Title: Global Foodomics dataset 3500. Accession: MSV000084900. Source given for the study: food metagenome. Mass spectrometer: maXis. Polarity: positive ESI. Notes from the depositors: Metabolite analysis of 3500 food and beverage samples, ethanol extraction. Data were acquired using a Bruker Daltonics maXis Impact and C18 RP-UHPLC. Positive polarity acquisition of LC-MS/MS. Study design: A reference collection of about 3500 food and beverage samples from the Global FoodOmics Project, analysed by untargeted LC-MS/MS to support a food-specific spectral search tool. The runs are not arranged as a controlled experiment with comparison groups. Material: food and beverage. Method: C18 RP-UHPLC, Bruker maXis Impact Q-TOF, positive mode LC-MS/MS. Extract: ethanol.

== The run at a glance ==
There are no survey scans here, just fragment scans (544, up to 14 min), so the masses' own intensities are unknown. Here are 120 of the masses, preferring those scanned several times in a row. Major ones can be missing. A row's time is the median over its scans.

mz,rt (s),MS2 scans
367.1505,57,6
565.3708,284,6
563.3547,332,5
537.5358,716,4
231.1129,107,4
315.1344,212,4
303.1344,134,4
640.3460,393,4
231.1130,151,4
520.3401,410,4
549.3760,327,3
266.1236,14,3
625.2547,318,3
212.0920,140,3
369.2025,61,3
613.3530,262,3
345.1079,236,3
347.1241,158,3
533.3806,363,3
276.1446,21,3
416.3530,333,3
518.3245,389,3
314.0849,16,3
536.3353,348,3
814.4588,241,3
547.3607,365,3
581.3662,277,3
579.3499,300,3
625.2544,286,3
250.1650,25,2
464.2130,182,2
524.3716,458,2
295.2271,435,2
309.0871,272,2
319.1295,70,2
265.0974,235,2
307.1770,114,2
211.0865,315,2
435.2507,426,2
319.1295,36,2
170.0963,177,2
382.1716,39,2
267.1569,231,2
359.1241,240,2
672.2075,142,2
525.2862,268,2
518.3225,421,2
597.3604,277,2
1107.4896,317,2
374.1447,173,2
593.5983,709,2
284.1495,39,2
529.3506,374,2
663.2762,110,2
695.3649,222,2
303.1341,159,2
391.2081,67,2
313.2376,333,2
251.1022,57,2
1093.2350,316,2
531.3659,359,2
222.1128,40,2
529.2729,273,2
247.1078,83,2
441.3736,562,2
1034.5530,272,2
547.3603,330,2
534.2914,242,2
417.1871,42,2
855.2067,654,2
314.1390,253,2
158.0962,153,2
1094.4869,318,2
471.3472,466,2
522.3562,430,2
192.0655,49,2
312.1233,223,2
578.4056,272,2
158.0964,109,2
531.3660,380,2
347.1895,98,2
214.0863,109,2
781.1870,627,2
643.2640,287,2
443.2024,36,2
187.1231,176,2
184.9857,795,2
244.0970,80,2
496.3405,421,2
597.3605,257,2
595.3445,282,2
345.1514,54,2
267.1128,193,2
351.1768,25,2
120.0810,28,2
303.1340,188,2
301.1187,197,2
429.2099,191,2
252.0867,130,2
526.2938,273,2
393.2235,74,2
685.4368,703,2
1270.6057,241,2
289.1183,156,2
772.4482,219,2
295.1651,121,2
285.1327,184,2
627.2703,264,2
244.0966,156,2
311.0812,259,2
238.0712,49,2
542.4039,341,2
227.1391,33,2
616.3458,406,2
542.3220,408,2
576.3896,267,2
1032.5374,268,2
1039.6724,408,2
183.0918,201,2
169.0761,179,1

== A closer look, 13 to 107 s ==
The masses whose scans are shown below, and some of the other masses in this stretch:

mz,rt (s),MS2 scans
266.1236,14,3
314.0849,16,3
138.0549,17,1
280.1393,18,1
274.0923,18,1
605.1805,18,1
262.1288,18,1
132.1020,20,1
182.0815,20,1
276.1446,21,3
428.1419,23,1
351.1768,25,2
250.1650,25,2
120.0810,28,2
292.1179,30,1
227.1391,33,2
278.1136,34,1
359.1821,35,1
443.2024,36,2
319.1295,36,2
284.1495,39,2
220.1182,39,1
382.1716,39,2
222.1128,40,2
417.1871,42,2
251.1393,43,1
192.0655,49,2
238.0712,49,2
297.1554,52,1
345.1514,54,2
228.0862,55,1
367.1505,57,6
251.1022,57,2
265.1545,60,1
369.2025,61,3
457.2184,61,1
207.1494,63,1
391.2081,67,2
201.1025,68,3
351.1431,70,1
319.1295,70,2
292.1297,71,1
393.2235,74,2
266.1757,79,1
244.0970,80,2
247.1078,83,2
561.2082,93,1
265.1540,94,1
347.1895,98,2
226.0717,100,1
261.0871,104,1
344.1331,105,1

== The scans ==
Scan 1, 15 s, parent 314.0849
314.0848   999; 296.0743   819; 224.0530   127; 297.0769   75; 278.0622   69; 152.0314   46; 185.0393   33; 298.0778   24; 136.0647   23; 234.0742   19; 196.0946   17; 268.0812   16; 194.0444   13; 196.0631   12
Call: [M+Na]+ of C11H17NO8; a weak lead is N-Fructosyl pyroglutamate, O=C(O)C1CCC(=O)N1CC1(O)OC(CO)C(O)C1O or something close to it.
Peak formulas, by exact mass:
  m/z 314.0848 precursor
  m/z 296.0743 C11H15NNaO7+ (H2O lost)
  m/z 224.0530 C8H11NNaO5+ (C3H6O3 lost)
  m/z 152.0314 C5H7NNaO3+
Chance of each structure for C11H17NO8 [M+Na]+:
  N-Fructosyl pyroglutamate, O=C(O)C1CCC(=O)N1CC1(O)OC(CO)C(O)C1O, p=0.18
  O=C(O)C1CCC(=O)N1CC1(O)OCC(O)C(O)C1O, p=0.09
  something else, p=0.73

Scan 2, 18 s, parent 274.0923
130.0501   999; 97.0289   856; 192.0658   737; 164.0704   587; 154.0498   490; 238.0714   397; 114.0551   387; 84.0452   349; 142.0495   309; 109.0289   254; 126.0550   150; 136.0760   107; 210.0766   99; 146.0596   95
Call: Likely formula C11H15NO7 ([M+H]+, ion C11H16NO7+). Class: Carboxylic acids and derivatives.
Peak formulas, by exact mass:
  m/z 238.0714 C11H12NO5+ (2 H2O lost)
  m/z 210.0766 C10H12NO4+ (CH2O2 + H2O lost)
  m/z 192.0658 C10H10NO3+
  m/z 164.0704 C9H10NO2+
  m/z 154.0498 C7H8NO3+
  m/z 146.0596 C9H8NO+
  m/z 142.0495 C6H8NO3+
  m/z 136.0760 C8H10NO+
  m/z 130.0501 C5H8NO3+
  m/z 126.0550 C6H8NO2+
  m/z 114.0551 C5H8NO2+
  m/z 109.0289 C6H5O2+
  m/z 97.0289 C5H5O2+
  m/z 84.0452 C4H6NO+
Chance of each structure for C11H17NO8 [M+H-H2O]+:
  O=C(O)C1CCC(=O)N1CC1(O)OCC(O)C(O)C1O, p=0.08
  N-Fructosyl pyroglutamate, O=C(O)C1CCC(=O)N1CC1(O)OC(CO)C(O)C1O, p=0.07
  something else, p=0.85

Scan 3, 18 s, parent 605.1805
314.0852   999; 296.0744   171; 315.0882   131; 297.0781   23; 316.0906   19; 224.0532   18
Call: Appears at about the same time as scan 1, and together they fit one molecule, C11H17NO8, as [M+Na]+ there and [2M+Na]+ here. So this ion is probably C22H34N2NaO16+.
Peak formulas, by exact mass:
  m/z 314.0852 C11H17NNaO8+
  m/z 296.0744 C11H15NNaO7+

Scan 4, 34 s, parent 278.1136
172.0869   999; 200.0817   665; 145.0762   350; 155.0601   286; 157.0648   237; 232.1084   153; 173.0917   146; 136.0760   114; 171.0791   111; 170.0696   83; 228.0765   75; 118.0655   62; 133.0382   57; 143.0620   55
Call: Likely formula C13H15N3O4 ([M+H]+, ion C13H16N3O4+).
Peak formulas, by exact mass:
  m/z 232.1084 C12H14N3O2+ (CH2O2 lost)
  m/z 228.0765 C12H10N3O2+
  m/z 200.0817 C11H10N3O+ (C2H6O3 lost)
  m/z 172.0869 C10H10N3+
  m/z 171.0791 C10H9N3+•
  m/z 157.0648 C11H9O+
  m/z 155.0601 C10H7N2+
  m/z 145.0762 C9H9N2+
  m/z 136.0760 C8H10NO+
  m/z 118.0655 C8H8N+

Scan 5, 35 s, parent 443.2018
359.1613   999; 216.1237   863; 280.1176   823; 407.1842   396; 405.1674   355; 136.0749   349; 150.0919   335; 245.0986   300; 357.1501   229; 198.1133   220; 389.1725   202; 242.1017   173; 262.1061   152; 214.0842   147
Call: Likely formula C20H30N2O9 ([M+H]+, ion C20H31N2O9+). Class: Carboxylic acids and derivatives.
Peak formulas, by exact mass:
  m/z 359.1613 C19H23N2O5+
  m/z 280.1176 C14H18NO5+
  m/z 245.0986 C6H17N2O8+
  m/z 242.1017 C11H16NO5+
  m/z 216.1237 C10H18NO4+
  m/z 214.0842 C10H14O5+•
  m/z 198.1133 C10H16NO3+
  m/z 150.0919 C9H12NO+
  m/z 136.0749 C8H10NO+
Chance of each structure for C20H30N2O9 [M+H]+:
  CC(C)C(NCC1(O)OCC(O)C(O)C1O)C(=O)NC(Cc1ccc(O)cc1)C(=O)O, p=0.19
  CC(C)C(NCC(=O)C(O)C(O)C(O)CO)C(=O)NC(Cc1ccc(O)cc1)C(=O)O (in silico), p=0.05
  something else, p=0.76

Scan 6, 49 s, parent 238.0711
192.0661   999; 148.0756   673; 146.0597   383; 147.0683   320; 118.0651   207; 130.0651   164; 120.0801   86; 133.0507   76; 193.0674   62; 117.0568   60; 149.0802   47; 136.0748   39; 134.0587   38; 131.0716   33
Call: Likely formula C11H11NO5 ([M+H]+, ion C11H12NO5+).
Peak formulas, by exact mass:
  m/z 192.0661 C10H10NO3+ (CH2O2 lost)
  m/z 148.0756 C9H10NO+ (C2H2O4 lost)
  m/z 147.0683 C9H9NO+•
  m/z 146.0597 C9H8NO+ (C2H4O4 lost)
  m/z 130.0651 C9H8N+
  m/z 120.0801 C8H10N+
  m/z 118.0651 C8H8N+
Chance of each structure for C11H11NO5 [M+H]+:
  O=C(O)CC1=C(c2ccoc2)CNC1C(=O)O, p=0.17
  something else, p=0.83

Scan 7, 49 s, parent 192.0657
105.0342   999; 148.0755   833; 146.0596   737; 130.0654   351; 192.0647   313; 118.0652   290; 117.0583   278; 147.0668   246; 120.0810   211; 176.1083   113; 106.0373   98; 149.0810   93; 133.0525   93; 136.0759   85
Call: Likely formula C10H9NO3 ([M+H]+, ion C10H10NO3+).
Peak formulas, by exact mass:
  m/z 192.0647 precursor
  m/z 148.0755 C9H10NO+ (CO2 lost)
  m/z 146.0596 C9H8NO+ (CH2O2 lost)
  m/z 136.0759 C8H10NO+ (C2O2 lost)
  m/z 130.0654 C9H8N+ (CH2O3 lost)
  m/z 120.0810 C8H10N+ (C2O3 lost)
  m/z 118.0652 C8H8N+ (C2H2O3 lost)
  m/z 117.0583 C8H7N+•
  m/z 105.0342 C7H5O+ (C3H5NO2 lost)

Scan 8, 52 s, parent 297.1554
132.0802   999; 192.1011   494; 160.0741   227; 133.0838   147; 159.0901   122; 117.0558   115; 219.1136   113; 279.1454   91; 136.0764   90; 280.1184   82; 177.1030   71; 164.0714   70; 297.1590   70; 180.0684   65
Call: Ion formula probably C13H21N4O4+.
Peak formulas, by exact mass:
  m/z 297.1590 precursor
  m/z 279.1454 C13H19N4O3+ (H2O lost)
  m/z 219.1136 C12H15N2O2+ (CH6N2O2 lost)
  m/z 192.1011 C11H14NO2+
  m/z 177.1030 C10H13N2O+
  m/z 164.0714 C9H10NO2+
  m/z 136.0764 C8H10NO+
  m/z 132.0802 C9H10N+
Chance of each structure for C13H20N4O4 [M+H]+:
  COC(=O)C(CCCNC(=N)N)n1c(C=O)ccc1CO (in silico), p=0.15
  something else, p=0.85

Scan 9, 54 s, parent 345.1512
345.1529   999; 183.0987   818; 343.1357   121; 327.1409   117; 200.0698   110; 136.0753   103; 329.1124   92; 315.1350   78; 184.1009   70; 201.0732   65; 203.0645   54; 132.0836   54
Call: Precursor loses H2O to 327.1409, C6H10O5 to 183.0987.

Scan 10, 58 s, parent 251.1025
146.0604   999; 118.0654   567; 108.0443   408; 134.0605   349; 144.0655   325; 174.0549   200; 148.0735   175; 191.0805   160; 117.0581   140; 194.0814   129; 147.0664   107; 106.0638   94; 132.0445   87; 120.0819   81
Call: Ion formula probably C12H15N2O4+.
Peak formulas, by exact mass:
  m/z 194.0814 C10H12NO3+ (C2H3NO lost)
  m/z 174.0549 C10H8NO2+ (C2H7NO2 lost)
  m/z 146.0604 C9H8NO+
  m/z 144.0655 C6H10NO3+
  m/z 134.0605 C8H8NO+
  m/z 132.0445 C8H6NO+
  m/z 118.0654 C8H8N+
  m/z 117.0581 C8H7N+•
  m/z 108.0443 C6H6NO+

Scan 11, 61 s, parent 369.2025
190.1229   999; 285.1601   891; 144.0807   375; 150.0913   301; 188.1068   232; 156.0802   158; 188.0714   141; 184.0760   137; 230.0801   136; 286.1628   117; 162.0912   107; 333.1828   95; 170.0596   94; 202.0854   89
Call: Likely formula C18H28N2O6 ([M+H]+, ion C18H29N2O6+).
Peak formulas, by exact mass:
  m/z 285.1601 C17H21N2O2+
  m/z 202.0854 C12H12NO2+
  m/z 190.1229 C12H16NO+
  m/z 188.1068 C12H14NO+
  m/z 188.0714 C11H10NO2+
  m/z 184.0760 C12H10NO+
  m/z 170.0596 C11H8NO+
  m/z 162.0912 C10H12NO+
  m/z 156.0802 C11H10N+
  m/z 150.0913 C9H12NO+
  m/z 144.0807 C10H10N+
Chance of each structure for C18H28N2O6 [M+H]+:
  O=C(Cc1ccccc1)NCCCCNCC(=O)C(O)C(O)C(O)CO (in silico), p=0.19
  something else, p=0.81

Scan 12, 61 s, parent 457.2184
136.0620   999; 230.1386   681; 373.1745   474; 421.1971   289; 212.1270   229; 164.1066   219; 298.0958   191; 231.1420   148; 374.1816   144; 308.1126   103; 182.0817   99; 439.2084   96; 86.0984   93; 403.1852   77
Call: Likely formula C21H32N2O9 ([M+H]+, ion C21H33N2O9+). Class: Carboxylic acids and derivatives. This scan alone may not settle the call.
Peak formulas, by exact mass:
  m/z 439.2084 C21H31N2O8+ (H2O lost)
  m/z 421.1971 C21H29N2O7+ (2 H2O lost)
  m/z 403.1852 C21H27N2O6+ (3 H2O lost)
  m/z 374.1816 C17H28NO8+ (C4H5NO lost)
  m/z 373.1745 C17H27NO8+•
  m/z 308.1126 C15H18NO6+
  m/z 230.1386 C11H20NO4+
  m/z 182.0817 C9H12NO3+
  m/z 164.1066 C10H14NO+

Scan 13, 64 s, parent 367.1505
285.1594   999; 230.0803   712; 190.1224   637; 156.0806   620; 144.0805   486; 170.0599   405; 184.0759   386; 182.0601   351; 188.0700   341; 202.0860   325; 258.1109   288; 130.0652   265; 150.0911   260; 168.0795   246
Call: Low-mass fragments fit 156.0806 C11H10N+, 150.0911 C9H12NO+, 144.0805 C10H10N+, 130.0652 C9H8N+.

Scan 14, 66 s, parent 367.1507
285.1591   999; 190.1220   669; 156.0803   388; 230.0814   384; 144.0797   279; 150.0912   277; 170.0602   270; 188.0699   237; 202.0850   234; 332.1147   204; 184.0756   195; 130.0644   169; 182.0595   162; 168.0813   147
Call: The ion is C17H23N2O7+.
Peak formulas, by exact mass:
  m/z 230.0814 C13H12NO3+
  m/z 190.1220 C12H16NO+
  m/z 188.0699 C11H10NO2+
  m/z 184.0756 C12H10NO+
  m/z 182.0595 C12H8NO+
  m/z 170.0602 C11H8NO+
  m/z 168.0813 C12H10N+
  m/z 156.0803 C11H10N+
  m/z 150.0912 C9H12NO+
  m/z 130.0644 C9H8N+

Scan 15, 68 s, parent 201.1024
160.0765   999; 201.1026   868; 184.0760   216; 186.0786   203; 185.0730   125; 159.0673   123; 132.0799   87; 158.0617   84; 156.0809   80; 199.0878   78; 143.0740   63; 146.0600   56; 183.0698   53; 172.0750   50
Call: Neutral formula C12H12N2O ([M+H]+); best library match Harmalol, SMILES CC1=NCCc2c1[nH]c1cc(O)ccc21. The spectrum does not separate it from CC1=c2[nH]c3c(c2CCN1)C=CC(=O)C=3. (Alkaloids and derivatives > Harmala alkaloids).
Peak formulas, by exact mass:
  m/z 201.1026 precursor
  m/z 186.0786 C11H10N2O+•
  m/z 184.0760 C12H10NO+ (NH3 lost)
  m/z 172.0750 C11H10NO+ (CH3N lost)
  m/z 160.0765 C10H10NO+ (C2H3N lost)
  m/z 159.0673 C10H9NO+•
  m/z 156.0809 C11H10N+ (CH3NO lost)
  m/z 146.0600 C9H8NO+ (C3H5N lost)
  m/z 132.0799 C9H10N+ (C3H3NO lost)

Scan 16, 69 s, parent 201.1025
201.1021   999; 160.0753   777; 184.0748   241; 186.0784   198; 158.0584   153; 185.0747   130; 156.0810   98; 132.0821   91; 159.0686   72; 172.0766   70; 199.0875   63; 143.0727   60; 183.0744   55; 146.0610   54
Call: Precursor loses NH3 to 184.0748, CH3NO to 156.0810. Low-mass fragments fit 156.0810 C11H10N+.

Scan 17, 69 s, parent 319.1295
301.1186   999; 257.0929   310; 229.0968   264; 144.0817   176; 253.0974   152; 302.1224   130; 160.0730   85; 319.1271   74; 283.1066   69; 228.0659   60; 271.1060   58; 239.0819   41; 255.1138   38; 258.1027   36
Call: Likely formula C16H18N2O5 ([M+H]+, ion C16H19N2O5+).
Peak formulas, by exact mass:
  m/z 319.1271 precursor
  m/z 301.1186 C16H17N2O4+ (H2O lost)
  m/z 257.0929 C14H13N2O3+ (C2H6O2 lost)
  m/z 253.0974 C15H13N2O2+
  m/z 239.0819 C14H11N2O2+
  m/z 229.0968 C13H13N2O2+ (C3H6O3 lost)
  m/z 228.0659 C13H10NO3+ (C3H9NO2 lost)
  m/z 144.0817 C10H10N+

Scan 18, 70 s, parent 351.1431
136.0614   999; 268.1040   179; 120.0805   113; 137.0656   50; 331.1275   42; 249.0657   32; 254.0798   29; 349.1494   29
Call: Low-mass fragments fit 136.0614 C5H6N5+, 120.0805 C8H10N+.

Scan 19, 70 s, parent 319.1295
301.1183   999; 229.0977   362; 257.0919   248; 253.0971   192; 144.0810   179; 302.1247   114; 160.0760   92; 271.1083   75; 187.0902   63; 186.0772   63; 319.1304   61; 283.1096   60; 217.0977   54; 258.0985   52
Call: Likely formula C16H18N2O5 ([M+H]+, ion C16H19N2O5+).
Peak formulas, by exact mass:
  m/z 319.1304 precursor
  m/z 301.1183 C16H17N2O4+ (H2O lost)
  m/z 271.1083 C15H15N2O3+ (CH4O2 lost)
  m/z 257.0919 C14H13N2O3+ (C2H6O2 lost)
  m/z 253.0971 C15H13N2O2+
  m/z 229.0977 C13H13N2O2+ (C3H6O3 lost)
  m/z 217.0977 C12H13N2O2+
  m/z 160.0760 C10H10NO+
  m/z 144.0810 C10H10N+

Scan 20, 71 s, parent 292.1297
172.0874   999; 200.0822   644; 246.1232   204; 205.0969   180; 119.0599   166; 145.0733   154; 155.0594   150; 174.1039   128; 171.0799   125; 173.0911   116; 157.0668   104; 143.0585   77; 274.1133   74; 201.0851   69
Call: Likely formula C14H17N3O4 ([M+H]+, ion C14H18N3O4+).
Peak formulas, by exact mass:
  m/z 246.1232 C13H16N3O2+ (CH2O2 lost)
  m/z 205.0969 C11H13N2O2+ (C3H5NO2 lost)
  m/z 200.0822 C11H10N3O+ (C3H8O3 lost)
  m/z 174.1039 C12H14O+•
  m/z 172.0874 C10H10N3+
  m/z 171.0799 C12H11O+
  m/z 119.0599 C7H7N2+

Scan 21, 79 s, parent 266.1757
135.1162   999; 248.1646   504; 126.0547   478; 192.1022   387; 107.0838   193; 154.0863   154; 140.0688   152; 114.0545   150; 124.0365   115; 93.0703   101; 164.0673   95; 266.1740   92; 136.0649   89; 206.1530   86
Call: Likely formula C15H23NO3 ([M+H]+, ion C15H24NO3+).
Peak formulas, by exact mass:
  m/z 266.1740 precursor
  m/z 248.1646 C15H22NO2+ (H2O lost)
  m/z 206.1530 C13H20NO+ (C2H4O2 lost)
  m/z 192.1022 C11H14NO2+ (C4H10O lost)
  m/z 154.0863 C8H12NO2+
  m/z 135.1162 C10H15+
  m/z 126.0547 C6H8NO2+
  m/z 114.0545 C5H8NO2+
  m/z 93.0703 C7H9+

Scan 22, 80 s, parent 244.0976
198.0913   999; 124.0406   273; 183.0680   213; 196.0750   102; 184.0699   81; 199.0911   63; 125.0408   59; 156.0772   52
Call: Likely formula C14H13NO3 ([M+H]+, ion C14H14NO3+).
Peak formulas, by exact mass:
  m/z 198.0913 C13H12NO+ (CH2O2 lost)
  m/z 196.0750 C13H10NO+ (CH4O2 lost)
  m/z 183.0680 C12H9NO+•

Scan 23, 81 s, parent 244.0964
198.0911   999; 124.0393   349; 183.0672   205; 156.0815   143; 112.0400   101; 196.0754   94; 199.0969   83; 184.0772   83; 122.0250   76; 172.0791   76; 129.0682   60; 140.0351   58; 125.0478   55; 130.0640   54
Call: Precursor loses CH2O2 to 198.0911. Ranked ion formulas (unconfirmed): C14H14NO3+, score 0.76. If right, neutral C14H13NO3, [M+H]+. If C14H14NO3+: fragment formulas: 198.0911 C13H12NO+, 196.0754 C13H10NO+, 156.0815 C11H10N+, 140.0351 C6H6NO3+, 124.0393 C6H6NO2+, 112.0400 C5H6NO2+.

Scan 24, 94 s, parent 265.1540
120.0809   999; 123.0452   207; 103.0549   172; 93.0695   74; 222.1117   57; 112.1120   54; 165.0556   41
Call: [M+H]+ of C14H20N2O3; probably Phenylalanylvaline, CC(C)C(NC(=O)C(N)Cc1ccccc1)C(=O)O or a near isomer. Class: Carboxylic acids and derivatives.
Peak formulas, by exact mass:
  m/z 222.1117 C12H16NO3+ (C2H5N lost)
  m/z 165.0556 C9H9O3+
  m/z 120.0809 C8H10N+
  m/z 112.1120 C7H14N+
  m/z 103.0549 C8H7+
  m/z 93.0695 C7H9+

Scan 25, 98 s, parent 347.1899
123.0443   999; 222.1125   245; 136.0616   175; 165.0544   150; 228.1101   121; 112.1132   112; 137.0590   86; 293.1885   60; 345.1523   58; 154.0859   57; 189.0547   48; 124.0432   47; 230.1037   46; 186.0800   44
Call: Low-mass fragments fit 136.0616 C5H6N5+, 123.0443 C7H7O2+.

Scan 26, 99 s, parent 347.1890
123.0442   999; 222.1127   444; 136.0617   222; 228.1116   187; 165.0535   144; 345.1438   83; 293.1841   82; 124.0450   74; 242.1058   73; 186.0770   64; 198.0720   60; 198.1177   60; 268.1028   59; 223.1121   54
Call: Low-mass fragments fit 136.0617 C5H6N5+, 123.0442 C7H7O2+.

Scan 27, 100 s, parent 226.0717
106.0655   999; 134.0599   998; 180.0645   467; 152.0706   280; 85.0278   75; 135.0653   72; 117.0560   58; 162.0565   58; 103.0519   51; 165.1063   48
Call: Likely formula C10H11NO5 ([M+H]+, ion C10H12NO5+).
Peak formulas, by exact mass:
  m/z 152.0706 C8H10NO2+ (C2H2O3 lost)
  m/z 134.0599 C8H8NO+ (C2H4O4 lost)
  m/z 106.0655 C7H8N+
  m/z 85.0278 C4H5O2+

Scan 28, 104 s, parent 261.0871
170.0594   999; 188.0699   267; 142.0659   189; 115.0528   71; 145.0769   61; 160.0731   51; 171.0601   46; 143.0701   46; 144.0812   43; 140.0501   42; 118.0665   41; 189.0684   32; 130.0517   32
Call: [M+H]+ of C13H12N2O4; best candidate, uncertain: O=C(O)C1Cc2c([nH]c3ccccc23)C(C(=O)O)N1.
Peak formulas, by exact mass:
  m/z 188.0699 C11H10NO2+ (C2H3NO2 lost)
  m/z 170.0594 C11H8NO+ (C2H5NO3 lost)
  m/z 145.0769 C9H9N2+
  m/z 144.0812 C10H10N+
  m/z 142.0659 C10H8N+
  m/z 140.0501 C10H6N+
Chance of each structure for C13H12N2O4 [M+H]+:
  O=C(O)C1Cc2c([nH]c3ccccc23)C(C(=O)O)N1, p=0.59
  something else, p=0.41

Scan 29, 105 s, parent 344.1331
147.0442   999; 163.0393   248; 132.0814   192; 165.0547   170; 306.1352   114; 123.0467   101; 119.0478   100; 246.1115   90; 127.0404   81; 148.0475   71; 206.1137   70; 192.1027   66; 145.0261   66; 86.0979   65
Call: [M+NH4]+ of C15H18O8; a weak lead is Coumaroyl Hexoside, O=C(C=Cc1ccc(O)cc1)OC1OC(CO)C(O)C(O)C1O or something close to it. Class: Cinnamic acids and derivatives.
Peak formulas, by exact mass:
  m/z 192.1027 C11H14NO2+
  m/z 165.0547 C9H9O3+
  m/z 163.0393 C9H7O3+
  m/z 147.0442 C9H7O2+

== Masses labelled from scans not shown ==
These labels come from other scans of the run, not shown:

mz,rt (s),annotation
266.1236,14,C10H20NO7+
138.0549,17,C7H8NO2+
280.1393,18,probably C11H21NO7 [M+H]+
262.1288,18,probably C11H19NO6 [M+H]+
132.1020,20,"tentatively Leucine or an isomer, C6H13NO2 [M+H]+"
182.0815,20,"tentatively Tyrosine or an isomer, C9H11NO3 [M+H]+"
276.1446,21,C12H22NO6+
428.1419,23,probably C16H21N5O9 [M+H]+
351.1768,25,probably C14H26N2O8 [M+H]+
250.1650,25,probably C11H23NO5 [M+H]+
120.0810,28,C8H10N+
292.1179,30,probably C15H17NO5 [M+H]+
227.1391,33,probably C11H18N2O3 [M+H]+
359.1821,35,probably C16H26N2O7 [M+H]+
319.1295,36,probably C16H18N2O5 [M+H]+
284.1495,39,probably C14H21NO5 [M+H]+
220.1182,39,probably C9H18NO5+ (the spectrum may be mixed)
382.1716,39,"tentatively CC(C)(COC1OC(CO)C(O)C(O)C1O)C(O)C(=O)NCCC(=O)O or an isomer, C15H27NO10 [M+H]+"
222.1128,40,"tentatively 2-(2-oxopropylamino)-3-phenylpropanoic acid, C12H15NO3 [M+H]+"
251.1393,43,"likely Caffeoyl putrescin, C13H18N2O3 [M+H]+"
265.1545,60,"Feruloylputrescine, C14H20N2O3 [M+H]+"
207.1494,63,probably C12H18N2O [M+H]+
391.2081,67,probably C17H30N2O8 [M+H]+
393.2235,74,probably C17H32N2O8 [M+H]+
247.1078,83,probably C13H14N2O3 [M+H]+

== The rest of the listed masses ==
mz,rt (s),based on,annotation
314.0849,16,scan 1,"tentatively N-Fructosyl pyroglutamate or an isomer, C11H17NO8 [M+Na]+"
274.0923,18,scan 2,probably C11H15NO7 [M+H]+
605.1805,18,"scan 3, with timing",probably [2M+Na]+ of the molecule that gives 314.0849 (tentatively N-Fructosyl pyroglutamate or an isomer)
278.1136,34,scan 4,probably C13H15N3O4 [M+H]+
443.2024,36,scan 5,probably C20H30N2O9 [M+H]+
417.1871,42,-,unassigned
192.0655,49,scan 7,probably C10H9NO3 [M+H]+
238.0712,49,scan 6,probably C11H11NO5 [M+H]+
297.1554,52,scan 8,tentatively C13H21N4O4+
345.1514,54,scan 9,unassigned
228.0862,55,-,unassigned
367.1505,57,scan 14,C17H23N2O7+
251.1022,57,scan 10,tentatively C12H15N2O4+
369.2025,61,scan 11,probably C18H28N2O6 [M+H]+
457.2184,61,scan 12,probably C21H32N2O9 [M+H]+
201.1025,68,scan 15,"putatively Harmalol or an isomer, C12H12N2O [M+H]+"
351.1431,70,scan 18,unassigned
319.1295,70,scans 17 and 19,probably C16H18N2O5 [M+H]+
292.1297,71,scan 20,probably C14H17N3O4 [M+H]+
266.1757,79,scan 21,probably C15H23NO3 [M+H]+
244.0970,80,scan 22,probably C14H13NO3 [M+H]+
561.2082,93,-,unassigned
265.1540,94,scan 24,"likely Phenylalanylvaline or an isomer, C14H20N2O3 [M+H]+"
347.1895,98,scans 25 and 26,unassigned
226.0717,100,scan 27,probably C10H11NO5 [M+H]+
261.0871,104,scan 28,"tentatively O=C(O)C1Cc2c([nH]c3ccccc23)C(C(=O)O)N1, C13H12N2O4 [M+H]+"
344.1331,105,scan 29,"tentatively Coumaroyl Hexoside or an isomer, C15H18O8 [M+NH4]+"

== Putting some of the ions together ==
- At 16 s, 2 masses probably come from one molecule, tentatively N-Fructosyl pyroglutamate or an isomer (C11H17NO8): 314.0849 [M+Na]+ and 605.1805 [2M+Na]+.